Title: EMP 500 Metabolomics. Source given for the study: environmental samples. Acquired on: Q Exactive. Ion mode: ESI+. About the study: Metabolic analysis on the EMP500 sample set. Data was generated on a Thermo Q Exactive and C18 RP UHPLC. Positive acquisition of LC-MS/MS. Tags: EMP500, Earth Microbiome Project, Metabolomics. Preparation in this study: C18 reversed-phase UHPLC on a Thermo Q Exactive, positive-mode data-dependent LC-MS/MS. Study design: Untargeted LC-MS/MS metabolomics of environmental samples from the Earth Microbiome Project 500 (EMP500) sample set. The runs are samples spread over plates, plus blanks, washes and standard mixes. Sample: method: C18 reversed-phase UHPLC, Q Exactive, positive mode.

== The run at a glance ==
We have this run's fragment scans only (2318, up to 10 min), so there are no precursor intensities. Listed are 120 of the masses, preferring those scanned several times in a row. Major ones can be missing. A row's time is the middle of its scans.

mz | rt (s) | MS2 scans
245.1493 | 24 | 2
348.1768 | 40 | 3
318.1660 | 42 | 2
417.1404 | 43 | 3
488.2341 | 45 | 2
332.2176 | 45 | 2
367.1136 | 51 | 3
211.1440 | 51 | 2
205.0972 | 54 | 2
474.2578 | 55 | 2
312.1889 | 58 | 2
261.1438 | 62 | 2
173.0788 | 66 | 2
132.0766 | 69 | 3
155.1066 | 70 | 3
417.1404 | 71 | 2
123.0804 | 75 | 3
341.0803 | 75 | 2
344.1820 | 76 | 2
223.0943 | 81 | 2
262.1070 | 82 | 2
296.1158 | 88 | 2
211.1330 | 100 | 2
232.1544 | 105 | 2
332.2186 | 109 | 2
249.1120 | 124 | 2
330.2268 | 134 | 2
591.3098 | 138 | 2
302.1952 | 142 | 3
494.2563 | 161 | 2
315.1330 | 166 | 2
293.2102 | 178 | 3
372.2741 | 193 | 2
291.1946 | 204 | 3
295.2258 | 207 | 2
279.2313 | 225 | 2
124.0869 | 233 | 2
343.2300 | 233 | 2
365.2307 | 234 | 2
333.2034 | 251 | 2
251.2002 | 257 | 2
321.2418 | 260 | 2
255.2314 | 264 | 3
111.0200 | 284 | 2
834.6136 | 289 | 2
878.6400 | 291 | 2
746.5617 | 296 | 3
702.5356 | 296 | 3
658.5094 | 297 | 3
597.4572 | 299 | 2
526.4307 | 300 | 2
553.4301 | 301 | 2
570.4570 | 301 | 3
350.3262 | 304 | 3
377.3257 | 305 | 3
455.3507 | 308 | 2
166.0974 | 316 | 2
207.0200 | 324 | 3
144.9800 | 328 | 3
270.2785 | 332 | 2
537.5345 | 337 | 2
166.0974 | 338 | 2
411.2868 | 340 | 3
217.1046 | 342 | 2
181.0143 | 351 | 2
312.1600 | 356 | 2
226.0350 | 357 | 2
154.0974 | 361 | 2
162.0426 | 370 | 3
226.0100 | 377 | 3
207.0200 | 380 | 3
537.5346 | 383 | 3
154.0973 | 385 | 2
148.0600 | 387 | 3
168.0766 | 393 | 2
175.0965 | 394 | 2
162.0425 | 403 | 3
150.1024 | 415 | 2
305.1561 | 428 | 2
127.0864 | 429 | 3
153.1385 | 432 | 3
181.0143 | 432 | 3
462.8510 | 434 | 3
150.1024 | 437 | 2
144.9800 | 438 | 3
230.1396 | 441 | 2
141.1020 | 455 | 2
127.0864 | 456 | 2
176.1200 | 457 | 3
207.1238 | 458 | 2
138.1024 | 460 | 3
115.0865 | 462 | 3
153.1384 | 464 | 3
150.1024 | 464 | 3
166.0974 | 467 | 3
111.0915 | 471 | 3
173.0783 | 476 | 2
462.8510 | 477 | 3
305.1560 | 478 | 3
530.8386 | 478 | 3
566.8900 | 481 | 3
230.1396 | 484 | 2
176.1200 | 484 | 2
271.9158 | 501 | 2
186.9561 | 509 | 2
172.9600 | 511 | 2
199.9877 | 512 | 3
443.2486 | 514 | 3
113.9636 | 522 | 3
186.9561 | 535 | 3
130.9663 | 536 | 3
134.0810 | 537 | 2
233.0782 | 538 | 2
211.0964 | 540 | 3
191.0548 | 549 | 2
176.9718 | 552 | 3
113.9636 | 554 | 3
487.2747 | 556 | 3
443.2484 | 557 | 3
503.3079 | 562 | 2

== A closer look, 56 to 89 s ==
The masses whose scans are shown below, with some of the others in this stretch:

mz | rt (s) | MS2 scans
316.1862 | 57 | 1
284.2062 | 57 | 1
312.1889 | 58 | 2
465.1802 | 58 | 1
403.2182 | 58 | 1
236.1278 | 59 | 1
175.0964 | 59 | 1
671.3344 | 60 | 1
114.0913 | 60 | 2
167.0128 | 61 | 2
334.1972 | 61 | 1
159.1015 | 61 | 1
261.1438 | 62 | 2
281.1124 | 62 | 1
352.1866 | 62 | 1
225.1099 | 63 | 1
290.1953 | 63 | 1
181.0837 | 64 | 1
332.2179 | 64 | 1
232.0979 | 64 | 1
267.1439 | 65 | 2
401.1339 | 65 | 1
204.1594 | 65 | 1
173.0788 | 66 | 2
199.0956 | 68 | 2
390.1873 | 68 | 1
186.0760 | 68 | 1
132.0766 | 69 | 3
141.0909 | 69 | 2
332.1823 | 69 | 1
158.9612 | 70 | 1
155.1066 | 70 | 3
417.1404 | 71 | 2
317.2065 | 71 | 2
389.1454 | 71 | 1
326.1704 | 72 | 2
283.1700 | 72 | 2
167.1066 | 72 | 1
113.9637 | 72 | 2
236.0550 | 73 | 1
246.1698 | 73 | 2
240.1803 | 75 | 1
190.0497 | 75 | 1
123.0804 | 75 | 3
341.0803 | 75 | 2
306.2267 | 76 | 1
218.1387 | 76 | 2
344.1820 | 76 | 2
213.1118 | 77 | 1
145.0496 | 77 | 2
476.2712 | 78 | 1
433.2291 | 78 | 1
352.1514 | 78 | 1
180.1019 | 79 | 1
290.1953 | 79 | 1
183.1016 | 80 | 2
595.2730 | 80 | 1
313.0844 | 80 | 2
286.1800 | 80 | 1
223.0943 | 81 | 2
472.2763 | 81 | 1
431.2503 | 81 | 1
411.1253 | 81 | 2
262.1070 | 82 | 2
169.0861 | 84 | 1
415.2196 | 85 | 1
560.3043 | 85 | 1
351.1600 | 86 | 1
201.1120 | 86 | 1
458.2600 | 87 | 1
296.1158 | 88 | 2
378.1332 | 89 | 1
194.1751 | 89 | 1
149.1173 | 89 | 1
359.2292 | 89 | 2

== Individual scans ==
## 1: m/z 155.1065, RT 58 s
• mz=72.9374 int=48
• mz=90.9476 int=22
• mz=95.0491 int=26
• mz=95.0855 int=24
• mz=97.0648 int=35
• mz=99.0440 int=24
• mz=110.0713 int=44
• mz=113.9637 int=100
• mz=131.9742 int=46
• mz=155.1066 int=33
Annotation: Ion C9H15O2+, likely [M+H]+ of C9H14O2; structure open.

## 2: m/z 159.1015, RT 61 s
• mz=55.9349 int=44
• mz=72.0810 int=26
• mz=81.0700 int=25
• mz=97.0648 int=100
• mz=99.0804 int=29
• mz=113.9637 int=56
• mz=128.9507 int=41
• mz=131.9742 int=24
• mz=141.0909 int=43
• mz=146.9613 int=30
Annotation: Ion C8H15O3+, likely [M+H]+ of C8H14O3; structure open. Much of the strong signal is not assigned to this ion.

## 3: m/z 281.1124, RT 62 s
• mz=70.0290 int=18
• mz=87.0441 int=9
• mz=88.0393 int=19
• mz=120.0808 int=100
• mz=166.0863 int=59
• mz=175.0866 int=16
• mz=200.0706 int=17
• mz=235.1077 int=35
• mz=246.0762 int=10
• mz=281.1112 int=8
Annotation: [M+H]+ of C13H16N2O5; best candidate, uncertain: beta-aspartyl-phenylalanine, NC(CC(=O)NC(Cc1ccccc1)C(=O)O)C(=O)O.
Ranked candidates for C13H16N2O5 [M+H]+: beta-aspartyl-phenylalanine, NC(CC(=O)NC(Cc1ccccc1)C(=O)O)C(=O)O (59%); Asp-Phe, NC(CC(=O)O)C(=O)NC(Cc1ccccc1)C(=O)O (5%); something else (36%)
Peak assignments: 281.1112 C13H17N2O5+ (precursor); 246.0762 C13H12NO4+ loss of H2O + NH3; 235.1077 C12H15N2O3+ loss of CH2O2; 200.0706 C12H10NO2+; 175.0866 C10H11N2O+; 166.0863 C9H12NO2+; 120.0808 C8H10N+; 88.0393 C3H6NO2+; 87.0441 C4H7O2+; 70.0290 C3H4NO+

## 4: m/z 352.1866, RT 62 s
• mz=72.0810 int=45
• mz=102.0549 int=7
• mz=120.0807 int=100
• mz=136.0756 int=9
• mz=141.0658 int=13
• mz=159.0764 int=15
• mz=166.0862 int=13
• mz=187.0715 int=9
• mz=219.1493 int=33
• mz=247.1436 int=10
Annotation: [M+H]+ of C17H25N3O5; a weak lead is Val-Phe-Ser, CC(C)C(N)C(=O)NC(Cc1ccccc1)C(=O)NC(CO)C(=O)O or something close to it.
Peak assignments: 247.1436 C14H19N2O2+; 219.1493 C13H19N2O+; 187.0715 C7H11N2O4+; 166.0862 C9H12NO2+; 159.0764 C6H11N2O3+; 141.0658 C6H9N2O2+; 136.0756 C8H10NO+; 120.0807 C8H10N+; 102.0549 C4H8NO2+; 72.0810 C4H10N+

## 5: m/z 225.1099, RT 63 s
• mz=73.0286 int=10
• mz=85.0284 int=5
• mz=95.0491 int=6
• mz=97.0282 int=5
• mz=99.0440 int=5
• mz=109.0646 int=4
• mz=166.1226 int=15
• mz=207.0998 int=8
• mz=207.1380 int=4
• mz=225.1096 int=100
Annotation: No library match. No confident formula. Mass differences fit H2O to 207.0998. By mass alone: 85.0284 C4H5O2+, 73.0286 C3H5O2+.

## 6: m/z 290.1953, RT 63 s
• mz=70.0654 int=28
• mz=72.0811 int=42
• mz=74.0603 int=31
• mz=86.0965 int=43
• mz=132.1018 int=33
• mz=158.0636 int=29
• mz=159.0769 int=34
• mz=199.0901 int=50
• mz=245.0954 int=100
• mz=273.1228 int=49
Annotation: Best ion formula, uncertain: C14H28NO5+. A better scan would help confirm this. Much of the strong signal is not assigned to this ion.

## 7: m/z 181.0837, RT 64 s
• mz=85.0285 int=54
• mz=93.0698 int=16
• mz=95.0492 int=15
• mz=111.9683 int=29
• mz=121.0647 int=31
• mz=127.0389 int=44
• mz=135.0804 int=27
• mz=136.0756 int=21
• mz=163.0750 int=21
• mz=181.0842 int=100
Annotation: Comes out with scan 2, and the two masses fit one molecule, C8H14O3, as [M+H]+ there and [M+Na]+ here. Without that clue: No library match. No confident formula. By mass alone: 85.0285 C4H5O2+.

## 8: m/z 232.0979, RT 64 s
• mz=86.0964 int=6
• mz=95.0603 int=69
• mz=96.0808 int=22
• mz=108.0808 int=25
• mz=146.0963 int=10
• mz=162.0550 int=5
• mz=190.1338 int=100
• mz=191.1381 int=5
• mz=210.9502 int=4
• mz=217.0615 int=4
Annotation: The ion is C13H14NO3+. A better scan would help confirm this. Much of the strong signal is not assigned to this ion.

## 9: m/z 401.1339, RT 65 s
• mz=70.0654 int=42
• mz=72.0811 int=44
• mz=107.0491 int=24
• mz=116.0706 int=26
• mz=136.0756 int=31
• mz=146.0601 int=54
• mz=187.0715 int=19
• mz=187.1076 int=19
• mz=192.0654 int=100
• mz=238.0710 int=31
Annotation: Ion C20H21N2O7+, likely [M+H]+ of C20H20N2O7; structure open.
Peak assignments: 238.0710 C11H12NO5+; 192.0654 C10H10NO3+; 187.1076 C8H15N2O3+; 187.0715 C7H11N2O4+; 146.0601 C9H8NO+; 136.0756 C8H10NO+; 116.0706 C5H10NO2+; 107.0491 C7H7O+; 72.0811 C4H10N+; 70.0654 C4H8N+

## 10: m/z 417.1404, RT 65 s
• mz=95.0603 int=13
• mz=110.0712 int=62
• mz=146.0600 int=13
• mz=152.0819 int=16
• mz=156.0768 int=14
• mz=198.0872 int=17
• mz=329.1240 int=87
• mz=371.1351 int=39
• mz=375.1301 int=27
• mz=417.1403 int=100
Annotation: Ion C19H21N4O7+, likely [M+H]+ of C19H20N4O7; structure open.
Peak assignments: 417.1403 C19H21N4O7+ (precursor); 375.1301 C17H19N4O6+ loss of C2H2O; 371.1351 C18H19N4O5+ loss of CH2O2; 329.1240 C16H17N4O4+ loss of C3H4O3; 198.0872 C8H12N3O3+; 156.0768 C6H10N3O2+; 152.0819 C7H10N3O+; 146.0600 C9H8NO+; 110.0712 C5H8N3+; 95.0603 C5H7N2+

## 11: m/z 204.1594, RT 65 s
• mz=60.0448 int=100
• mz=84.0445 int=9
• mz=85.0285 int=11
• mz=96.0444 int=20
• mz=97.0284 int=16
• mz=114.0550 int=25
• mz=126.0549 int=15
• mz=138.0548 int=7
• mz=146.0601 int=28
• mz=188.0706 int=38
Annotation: Best ion formula, uncertain: C10H22NO3+.
Ranked candidates for C10H21NO3 [M+H]+: CCCCCC(C)NC(CO)C(=O)O (20%); something else (80%)
Peak assignments: 97.0284 C5H5O2+; 96.0444 C5H6NO+; 85.0285 C4H5O2+; 84.0445 C4H6NO+; 60.0448 C2H6NO+

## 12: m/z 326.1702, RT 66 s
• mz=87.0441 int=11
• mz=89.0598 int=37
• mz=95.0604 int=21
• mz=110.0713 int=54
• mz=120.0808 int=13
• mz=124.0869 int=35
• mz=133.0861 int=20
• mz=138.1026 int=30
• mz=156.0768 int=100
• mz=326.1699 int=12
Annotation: Ion C15H24N3O5+, likely [M+H]+ of C15H23N3O5; structure open. Likely class: Carboxylic acids and derivatives.
Ranked candidates for C15H23N3O5 [M+H]+: O=C(O)CCCCCCCC(=O)NC(Cc1cnc[nH]1)C(=O)O (in silico) (13%); something else (87%)
Peak assignments: 326.1699 C15H24N3O5+ (precursor); 156.0768 C6H10N3O2+; 138.1026 C7H12N3+; 133.0861 C6H13O3+; 124.0869 C6H10N3+; 120.0808 C8H10N+; 110.0713 C5H8N3+; 95.0604 C5H7N2+; 89.0598 C4H9O2+; 87.0441 C4H7O2+

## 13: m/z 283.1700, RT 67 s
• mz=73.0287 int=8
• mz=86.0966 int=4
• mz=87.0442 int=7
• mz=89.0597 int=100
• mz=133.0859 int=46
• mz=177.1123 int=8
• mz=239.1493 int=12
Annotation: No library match. No confident formula. By mass alone: 89.0597 C4H9O2+, 87.0442 C4H7O2+, 73.0287 C3H5O2+.

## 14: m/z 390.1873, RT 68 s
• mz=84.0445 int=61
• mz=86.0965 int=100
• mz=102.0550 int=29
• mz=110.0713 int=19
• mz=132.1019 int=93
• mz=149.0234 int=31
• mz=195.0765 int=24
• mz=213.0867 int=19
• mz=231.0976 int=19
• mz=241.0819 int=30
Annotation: [M+H]+ of C16H27N3O8; a weak lead is Glu-Glu-Leu, CC(C)CC(NC(=O)C(CCC(=O)O)NC(=O)C(N)CCC(=O)O)C(=O)O or something close to it. Likely class: Polypeptides.
Ranked candidates for C16H27N3O8 [M+H]+: Glu-Glu-Leu, CC(C)CC(NC(=O)C(CCC(=O)O)NC(=O)C(N)CCC(=O)O)C(=O)O (34%); Glu-Glu-Ile, CCC(C)C(NC(=O)C(CCC(=O)O)NC(=O)C(N)CCC(=O)O)C(=O)O (10%); something else (56%)
Peak assignments: 241.0819 C10H13N2O5+; 231.0976 C9H15N2O5+; 213.0867 C9H13N2O4+; 195.0765 C9H11N2O3+; 149.0234 C8H5O3+; 132.1019 C6H14NO2+; 110.0713 C5H8N3+; 102.0550 C4H8NO2+; 86.0965 C5H12N+; 84.0445 C4H6NO+

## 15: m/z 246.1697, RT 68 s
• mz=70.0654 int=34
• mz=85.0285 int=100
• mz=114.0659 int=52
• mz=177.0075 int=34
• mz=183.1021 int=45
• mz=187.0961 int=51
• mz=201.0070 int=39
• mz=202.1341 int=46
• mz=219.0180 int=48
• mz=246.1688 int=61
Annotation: Best ion formula, uncertain: C12H24NO4+.
Peak assignments: 246.1688 C12H24NO4+ (precursor); 187.0961 C9H15O4+ loss of C3H9N; 183.1021 C10H15O3+; 85.0285 C4H5O2+; 70.0654 C4H8N+

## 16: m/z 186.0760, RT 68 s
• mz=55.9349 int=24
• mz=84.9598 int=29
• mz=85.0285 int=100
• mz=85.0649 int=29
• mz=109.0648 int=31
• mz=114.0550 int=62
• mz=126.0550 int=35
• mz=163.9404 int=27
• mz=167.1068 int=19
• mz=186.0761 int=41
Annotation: Best ion formula, uncertain: C8H12NO4+.
Peak assignments: 186.0761 C8H12NO4+ (precursor); 126.0550 C6H8NO2+ loss of C2H4O2; 114.0550 C5H8NO2+ loss of C3H4O2; 109.0648 C7H9O+ loss of CH3NO3; 85.0649 C5H9O+; 85.0285 C4H5O2+

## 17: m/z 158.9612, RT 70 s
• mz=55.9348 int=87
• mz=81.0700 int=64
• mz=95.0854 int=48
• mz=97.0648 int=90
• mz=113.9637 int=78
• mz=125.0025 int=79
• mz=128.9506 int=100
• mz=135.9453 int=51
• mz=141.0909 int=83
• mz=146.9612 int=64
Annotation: Reads as inorganic or metal-containing ion.

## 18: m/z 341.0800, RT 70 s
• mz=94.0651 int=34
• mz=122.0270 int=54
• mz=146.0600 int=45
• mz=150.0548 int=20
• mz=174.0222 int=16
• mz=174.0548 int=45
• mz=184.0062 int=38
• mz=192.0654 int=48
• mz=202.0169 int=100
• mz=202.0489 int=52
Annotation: Ion C14H17N2O6S+, likely [M+H]+ of C14H16N2O6S; structure open. Likely class: Carboxylic acids and derivatives.
Peak assignments: 202.0489 C11H8NO3+; 202.0169 C7H8NO4S+; 192.0654 C10H10NO3+; 184.0062 C7H6NO3S+; 174.0548 C10H8NO2+; 174.0222 C6H8NO3S+; 150.0548 C8H8NO2+; 146.0600 C9H8NO+; 122.0270 C3H8NO2S+; 94.0651 C6H8N+

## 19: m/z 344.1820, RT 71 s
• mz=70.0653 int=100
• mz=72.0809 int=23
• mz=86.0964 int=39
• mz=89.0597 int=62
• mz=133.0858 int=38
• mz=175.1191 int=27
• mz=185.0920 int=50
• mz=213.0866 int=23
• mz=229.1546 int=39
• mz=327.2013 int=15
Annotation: [M+H]+ of C15H25N3O6; a weak lead is Asp-Pro-Ile, CCC(C)C(NC(=O)C1CCCN1C(=O)C(N)CC(=O)O)C(=O)O or something close to it.
Ranked candidates for C15H25N3O6 [M+H]+: Asp-Pro-Ile, CCC(C)C(NC(=O)C1CCCN1C(=O)C(N)CC(=O)O)C(=O)O (23%); Asp-Pro-Leu, CC(C)CC(NC(=O)C1CCCN1C(=O)C(N)CC(=O)O)C(=O)O (16%); something else (61%)
Peak assignments: 229.1546 C11H21N2O3+; 213.0866 C9H13N2O4+; 185.0920 C8H13N2O3+; 133.0858 C6H13O3+; 89.0597 C4H9O2+; 86.0964 C5H12N+; 72.0809 C4H10N+; 70.0653 C4H8N+

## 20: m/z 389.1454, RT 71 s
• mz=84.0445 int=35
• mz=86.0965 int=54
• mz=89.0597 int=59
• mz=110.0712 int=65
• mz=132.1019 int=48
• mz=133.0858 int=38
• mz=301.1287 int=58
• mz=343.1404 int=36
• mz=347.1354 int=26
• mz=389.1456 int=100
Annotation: Ion C18H21N4O6+, likely [M+H]+ of C18H20N4O6; structure open.
Ranked candidates for C18H20N4O6 [M+H]+: CC(=O)NC(Cc1cn(C(CC(=O)c2ccccc2N)C(=O)O)cn1)C(=O)O (31%); something else (69%)
Peak assignments: 389.1456 C18H21N4O6+ (precursor); 347.1354 C16H19N4O5+ loss of C2H2O; 343.1404 C17H19N4O4+ loss of CH2O2; 301.1287 C15H17N4O3+ loss of C3H4O3; 133.0858 C6H13O3+; 132.1019 C6H14NO2+; 110.0712 C5H8N3+; 89.0597 C4H9O2+; 86.0965 C5H12N+; 84.0445 C4H6NO+

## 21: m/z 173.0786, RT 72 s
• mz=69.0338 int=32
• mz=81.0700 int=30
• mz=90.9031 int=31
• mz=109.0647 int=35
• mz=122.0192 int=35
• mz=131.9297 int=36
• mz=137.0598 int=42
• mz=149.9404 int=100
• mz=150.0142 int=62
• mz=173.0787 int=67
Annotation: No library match. No confident formula.

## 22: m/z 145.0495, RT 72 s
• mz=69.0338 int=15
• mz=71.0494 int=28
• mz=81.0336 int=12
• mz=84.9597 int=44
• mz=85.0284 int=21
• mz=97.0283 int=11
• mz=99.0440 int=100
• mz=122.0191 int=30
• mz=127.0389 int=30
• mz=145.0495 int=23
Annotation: Best ion formula, uncertain: C6H9O4+.
Peak assignments: 145.0495 C6H9O4+ (precursor); 127.0389 C6H7O3+ loss of H2O; 99.0440 C5H7O2+ loss of CH2O2; 97.0283 C5H5O2+ loss of CH4O2; 85.0284 C4H5O2+ loss of C2H4O2; 81.0336 C5H5O+ loss of CH2O2 + H2O; 71.0494 C4H7O+ loss of C2H2O3; 69.0338 C4H5O+ loss of C2H4O3

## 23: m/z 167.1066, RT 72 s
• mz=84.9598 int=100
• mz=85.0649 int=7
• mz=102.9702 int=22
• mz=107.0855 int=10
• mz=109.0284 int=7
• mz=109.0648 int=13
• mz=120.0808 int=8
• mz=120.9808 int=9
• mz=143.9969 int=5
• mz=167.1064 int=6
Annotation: Ion C10H15O2+, likely [M+H]+ of C10H14O2; structure open. Much of the strong signal is not assigned to this ion.

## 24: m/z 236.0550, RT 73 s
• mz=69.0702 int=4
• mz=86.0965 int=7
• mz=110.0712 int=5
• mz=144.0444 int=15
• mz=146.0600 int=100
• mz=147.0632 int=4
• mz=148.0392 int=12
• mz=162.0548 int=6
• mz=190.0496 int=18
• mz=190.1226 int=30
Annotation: The ion is C11H10NO5+.
Peak assignments: 190.0496 C10H8NO3+ loss of CH2O2; 162.0548 C9H8NO2+ loss of C2H2O3; 148.0392 C8H6NO2+ loss of C3H4O3; 146.0600 C9H8NO+ loss of C2H2O4; 144.0444 C9H6NO+ loss of C2H4O4

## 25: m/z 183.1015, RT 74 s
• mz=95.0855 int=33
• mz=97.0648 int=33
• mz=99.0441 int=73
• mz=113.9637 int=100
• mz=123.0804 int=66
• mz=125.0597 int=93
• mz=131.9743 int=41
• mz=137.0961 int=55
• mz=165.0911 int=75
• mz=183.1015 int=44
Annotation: Ion C10H15O3+, likely [M+H]+ of C10H14O3; structure open.
Peak assignments: 183.1015 C10H15O3+ (precursor); 165.0911 C10H13O2+ loss of H2O; 137.0961 C9H13O+ loss of CH2O2; 125.0597 C7H9O2+ loss of C3H6O; 123.0804 C8H11O+ loss of C2H4O2; 99.0441 C5H7O2+ loss of C5H8O; 97.0648 C6H9O+ loss of C4H6O2; 95.0855 C7H11+ loss of C3H4O3

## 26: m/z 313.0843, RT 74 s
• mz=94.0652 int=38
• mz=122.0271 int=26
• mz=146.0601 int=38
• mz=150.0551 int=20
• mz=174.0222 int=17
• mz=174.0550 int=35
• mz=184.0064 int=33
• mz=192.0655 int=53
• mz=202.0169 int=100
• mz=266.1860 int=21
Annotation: Ion C13H17N2O5S+, likely [M+H]+ of C13H16N2O5S; structure open. Likely class: Carboxylic acids and derivatives.
Ranked candidates for C13H16N2O5S [M+H]+: NC(CSC(CC(=O)Nc1ccccc1)C(=O)O)C(=O)O (in silico) (8%); NC(CSC(CC(=O)O)C(=O)Nc1ccccc1)C(=O)O (in silico) (3%); something else (89%)
Peak assignments: 202.0169 C7H8NO4S+; 192.0655 C10H10NO3+; 184.0064 C7H6NO3S+; 174.0550 C10H8NO2+; 174.0222 C6H8NO3S+; 150.0551 C8H8NO2+; 146.0601 C9H8NO+; 122.0271 C3H8NO2S+; 94.0652 C6H8N+

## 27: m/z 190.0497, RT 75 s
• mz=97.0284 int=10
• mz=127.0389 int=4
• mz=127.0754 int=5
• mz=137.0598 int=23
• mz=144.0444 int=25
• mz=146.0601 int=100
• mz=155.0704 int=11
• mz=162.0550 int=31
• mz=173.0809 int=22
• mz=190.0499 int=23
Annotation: Ion C10H8NO3+, likely [M+H]+ of C10H7NO3; structure open.
Peak assignments: 190.0499 C10H8NO3+ (precursor); 162.0550 C9H8NO2+ loss of CO; 146.0601 C9H8NO+ loss of CO2; 144.0444 C9H6NO+ loss of CH2O2; 97.0284 C5H5O2+ loss of C5H3NO

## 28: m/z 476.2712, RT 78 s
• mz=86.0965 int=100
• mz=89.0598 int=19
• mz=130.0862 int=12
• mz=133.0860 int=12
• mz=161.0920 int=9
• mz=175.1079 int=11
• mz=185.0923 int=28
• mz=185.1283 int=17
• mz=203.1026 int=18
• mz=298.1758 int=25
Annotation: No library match. Formula candidates: C20H38N5O8+ 0.08. By mass alone: 161.0920 C6H13N2O3+, 133.0860 C6H13O3+, 89.0598 C4H9O2+, 86.0965 C5H12N+.

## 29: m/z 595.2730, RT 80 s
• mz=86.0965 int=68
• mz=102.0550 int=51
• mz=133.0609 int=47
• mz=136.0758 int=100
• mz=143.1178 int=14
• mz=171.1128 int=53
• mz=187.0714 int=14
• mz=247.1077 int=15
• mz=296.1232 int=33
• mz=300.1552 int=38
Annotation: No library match. No confident formula. By mass alone: 136.0758 C8H10NO+, 102.0550 C4H8NO2+, 86.0965 C5H12N+.

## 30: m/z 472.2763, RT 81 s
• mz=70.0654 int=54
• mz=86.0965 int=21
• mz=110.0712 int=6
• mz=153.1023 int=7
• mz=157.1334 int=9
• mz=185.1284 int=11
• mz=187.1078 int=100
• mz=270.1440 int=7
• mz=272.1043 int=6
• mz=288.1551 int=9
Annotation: Ion C21H38N5O7+, likely [M+H]+ of C21H37N5O7; structure open. Likely class: Polypeptides.
Peak assignments: 288.1551 C12H22N3O5+; 270.1440 C12H20N3O4+; 187.1078 C8H15N2O3+; 185.1284 C9H17N2O2+; 157.1334 C8H17N2O+; 153.1023 C8H13N2O+; 110.0712 C5H8N3+; 86.0965 C5H12N+; 70.0654 C4H8N+

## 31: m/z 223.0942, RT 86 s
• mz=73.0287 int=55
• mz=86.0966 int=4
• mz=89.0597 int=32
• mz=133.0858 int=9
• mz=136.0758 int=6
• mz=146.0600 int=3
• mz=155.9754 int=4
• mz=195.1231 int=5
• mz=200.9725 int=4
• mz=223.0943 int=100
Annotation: The ion is C10H16NaO4+. Another ion of the same compound would help confirm this.
Peak assignments: 223.0943 C10H16NaO4+ (precursor); 133.0858 C6H13O3+ loss of C4H3NaO; 89.0597 C4H9O2+; 73.0287 C3H5O2+

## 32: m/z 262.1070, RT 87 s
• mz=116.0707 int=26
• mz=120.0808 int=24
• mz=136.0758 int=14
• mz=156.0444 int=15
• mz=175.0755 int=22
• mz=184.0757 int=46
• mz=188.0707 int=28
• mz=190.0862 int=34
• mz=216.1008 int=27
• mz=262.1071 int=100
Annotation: Formula only (level 4): C14H15NO4, [M+H]+.
Peak assignments: 262.1071 C14H16NO4+ (precursor); 216.1008 C13H14NO2+ loss of CH2O2; 190.0862 C11H12NO2+ loss of C3H4O2; 188.0707 C11H10NO2+ loss of C3H6O2; 184.0757 C12H10NO+ loss of C2H6O3; 175.0755 C11H11O2+ loss of C3H5NO2; 156.0444 C10H6NO+; 136.0758 C8H10NO+; 120.0808 C8H10N+; 116.0707 C5H10NO2+

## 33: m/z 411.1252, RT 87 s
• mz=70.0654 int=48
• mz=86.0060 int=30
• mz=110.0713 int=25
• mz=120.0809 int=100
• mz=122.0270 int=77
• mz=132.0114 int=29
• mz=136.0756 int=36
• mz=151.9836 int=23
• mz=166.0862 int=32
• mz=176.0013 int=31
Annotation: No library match. Formula candidates: C15H27N2O7S2+ 0.35. By mass alone: 120.0809 C8H10N+, 70.0654 C4H8N+.

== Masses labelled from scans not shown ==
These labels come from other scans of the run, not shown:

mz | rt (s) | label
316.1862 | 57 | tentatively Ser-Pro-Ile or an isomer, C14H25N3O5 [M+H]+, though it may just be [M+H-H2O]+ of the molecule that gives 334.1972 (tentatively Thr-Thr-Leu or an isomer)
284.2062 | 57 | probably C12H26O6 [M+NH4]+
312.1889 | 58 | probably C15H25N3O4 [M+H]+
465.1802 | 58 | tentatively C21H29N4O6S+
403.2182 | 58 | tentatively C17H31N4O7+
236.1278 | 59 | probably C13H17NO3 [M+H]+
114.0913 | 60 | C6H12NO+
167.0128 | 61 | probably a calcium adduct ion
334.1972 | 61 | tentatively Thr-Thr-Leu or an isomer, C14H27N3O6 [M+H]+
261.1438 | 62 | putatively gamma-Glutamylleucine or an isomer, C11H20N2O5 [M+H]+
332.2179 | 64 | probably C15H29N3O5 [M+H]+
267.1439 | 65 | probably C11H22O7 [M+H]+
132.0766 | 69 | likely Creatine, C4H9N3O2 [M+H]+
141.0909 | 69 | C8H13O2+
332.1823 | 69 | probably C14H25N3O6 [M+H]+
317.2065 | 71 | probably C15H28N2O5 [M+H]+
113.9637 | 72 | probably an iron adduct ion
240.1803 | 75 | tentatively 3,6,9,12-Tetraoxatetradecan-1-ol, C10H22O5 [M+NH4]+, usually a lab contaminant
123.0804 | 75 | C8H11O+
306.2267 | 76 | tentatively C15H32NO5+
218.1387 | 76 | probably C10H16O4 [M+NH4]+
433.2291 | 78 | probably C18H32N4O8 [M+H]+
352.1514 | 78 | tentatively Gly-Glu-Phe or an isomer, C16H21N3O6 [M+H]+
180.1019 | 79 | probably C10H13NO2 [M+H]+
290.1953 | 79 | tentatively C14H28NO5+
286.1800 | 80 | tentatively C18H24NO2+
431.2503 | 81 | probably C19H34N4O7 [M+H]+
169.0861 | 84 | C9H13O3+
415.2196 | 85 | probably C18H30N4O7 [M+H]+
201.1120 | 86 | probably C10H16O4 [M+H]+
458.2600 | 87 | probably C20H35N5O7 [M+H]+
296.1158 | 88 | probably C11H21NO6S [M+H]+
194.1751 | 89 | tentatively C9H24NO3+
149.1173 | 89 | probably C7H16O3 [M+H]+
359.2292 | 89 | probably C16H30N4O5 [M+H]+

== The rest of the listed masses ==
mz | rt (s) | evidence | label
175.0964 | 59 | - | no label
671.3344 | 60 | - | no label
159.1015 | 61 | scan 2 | probably C8H14O3 [M+H]+ (the spectrum may be mixed)
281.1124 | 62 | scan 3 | tentatively beta-aspartyl-phenylalanine, C13H16N2O5 [M+H]+
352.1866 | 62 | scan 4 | tentatively Val-Phe-Ser or an isomer, C17H25N3O5 [M+H]+
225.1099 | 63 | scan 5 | no label
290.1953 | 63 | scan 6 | tentatively C14H28NO5+ (the spectrum may be mixed)
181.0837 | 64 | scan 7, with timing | probably [M+Na]+ of the molecule that gives 159.1015 (C8H14O3)
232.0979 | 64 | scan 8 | probably C13H14NO3+ (the spectrum may be mixed)
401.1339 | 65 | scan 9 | probably C20H20N2O7 [M+H]+
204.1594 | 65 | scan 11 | tentatively C10H22NO3+
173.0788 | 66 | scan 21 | no label
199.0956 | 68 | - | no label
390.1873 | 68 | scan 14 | tentatively Glu-Glu-Leu or an isomer, C16H27N3O8 [M+H]+
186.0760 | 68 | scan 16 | tentatively C8H12NO4+
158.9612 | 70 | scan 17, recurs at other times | probably an inorganic or metal-containing ion (perhaps background, or a peak's tail)
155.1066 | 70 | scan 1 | probably C9H14O2 [M+H]+
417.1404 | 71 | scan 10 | probably C19H20N4O7 [M+H]+
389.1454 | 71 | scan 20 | probably C18H20N4O6 [M+H]+
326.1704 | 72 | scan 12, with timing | probably [M+H-H2O]+ of the molecule that gives 344.1820 (tentatively Asp-Pro-Ile or an isomer)
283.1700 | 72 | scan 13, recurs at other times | no label (perhaps background, or a peak's tail)
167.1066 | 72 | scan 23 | probably C10H14O2 [M+H]+ (the spectrum may be mixed)
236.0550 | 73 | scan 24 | C11H10NO5+
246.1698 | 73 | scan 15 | tentatively C12H24NO4+
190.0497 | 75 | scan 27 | probably C10H7NO3 [M+H]+
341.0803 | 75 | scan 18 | probably C14H16N2O6S [M+H]+
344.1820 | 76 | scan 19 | tentatively Asp-Pro-Ile or an isomer, C15H25N3O6 [M+H]+
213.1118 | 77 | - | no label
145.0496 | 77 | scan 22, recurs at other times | tentatively C6H9O4+ (perhaps background, or a peak's tail)
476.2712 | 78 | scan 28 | no label
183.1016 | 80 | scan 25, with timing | probably [M+H-H2O]+ of the molecule that gives 218.1387 (C10H16O4)
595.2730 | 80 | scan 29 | no label
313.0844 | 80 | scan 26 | probably C13H16N2O5S [M+H]+
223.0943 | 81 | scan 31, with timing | probably [M+Na]+ of the molecule that gives 218.1387 (C10H16O4)
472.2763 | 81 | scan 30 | probably C21H37N5O7 [M+H]+
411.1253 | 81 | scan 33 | no label
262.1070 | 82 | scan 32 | probably C14H15NO4 [M+H]+
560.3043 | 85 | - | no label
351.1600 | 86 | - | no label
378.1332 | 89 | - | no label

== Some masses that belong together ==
- At 61 s, 2 masses probably come from one molecule, C8H14O3: 159.1015 [M+H]+ and 181.0837 [M+Na]+.
- At 76 s, 3 masses probably come from one molecule, C10H16O4: 218.1387 [M+NH4]+, 223.0943 [M+Na]+ and 183.1016 [M+H-H2O]+.
- At 76 s, 2 masses probably come from one molecule, tentatively Asp-Pro-Ile or an isomer (C15H25N3O6): 344.1820 [M+H]+ and 326.1704 [M+H-H2O]+.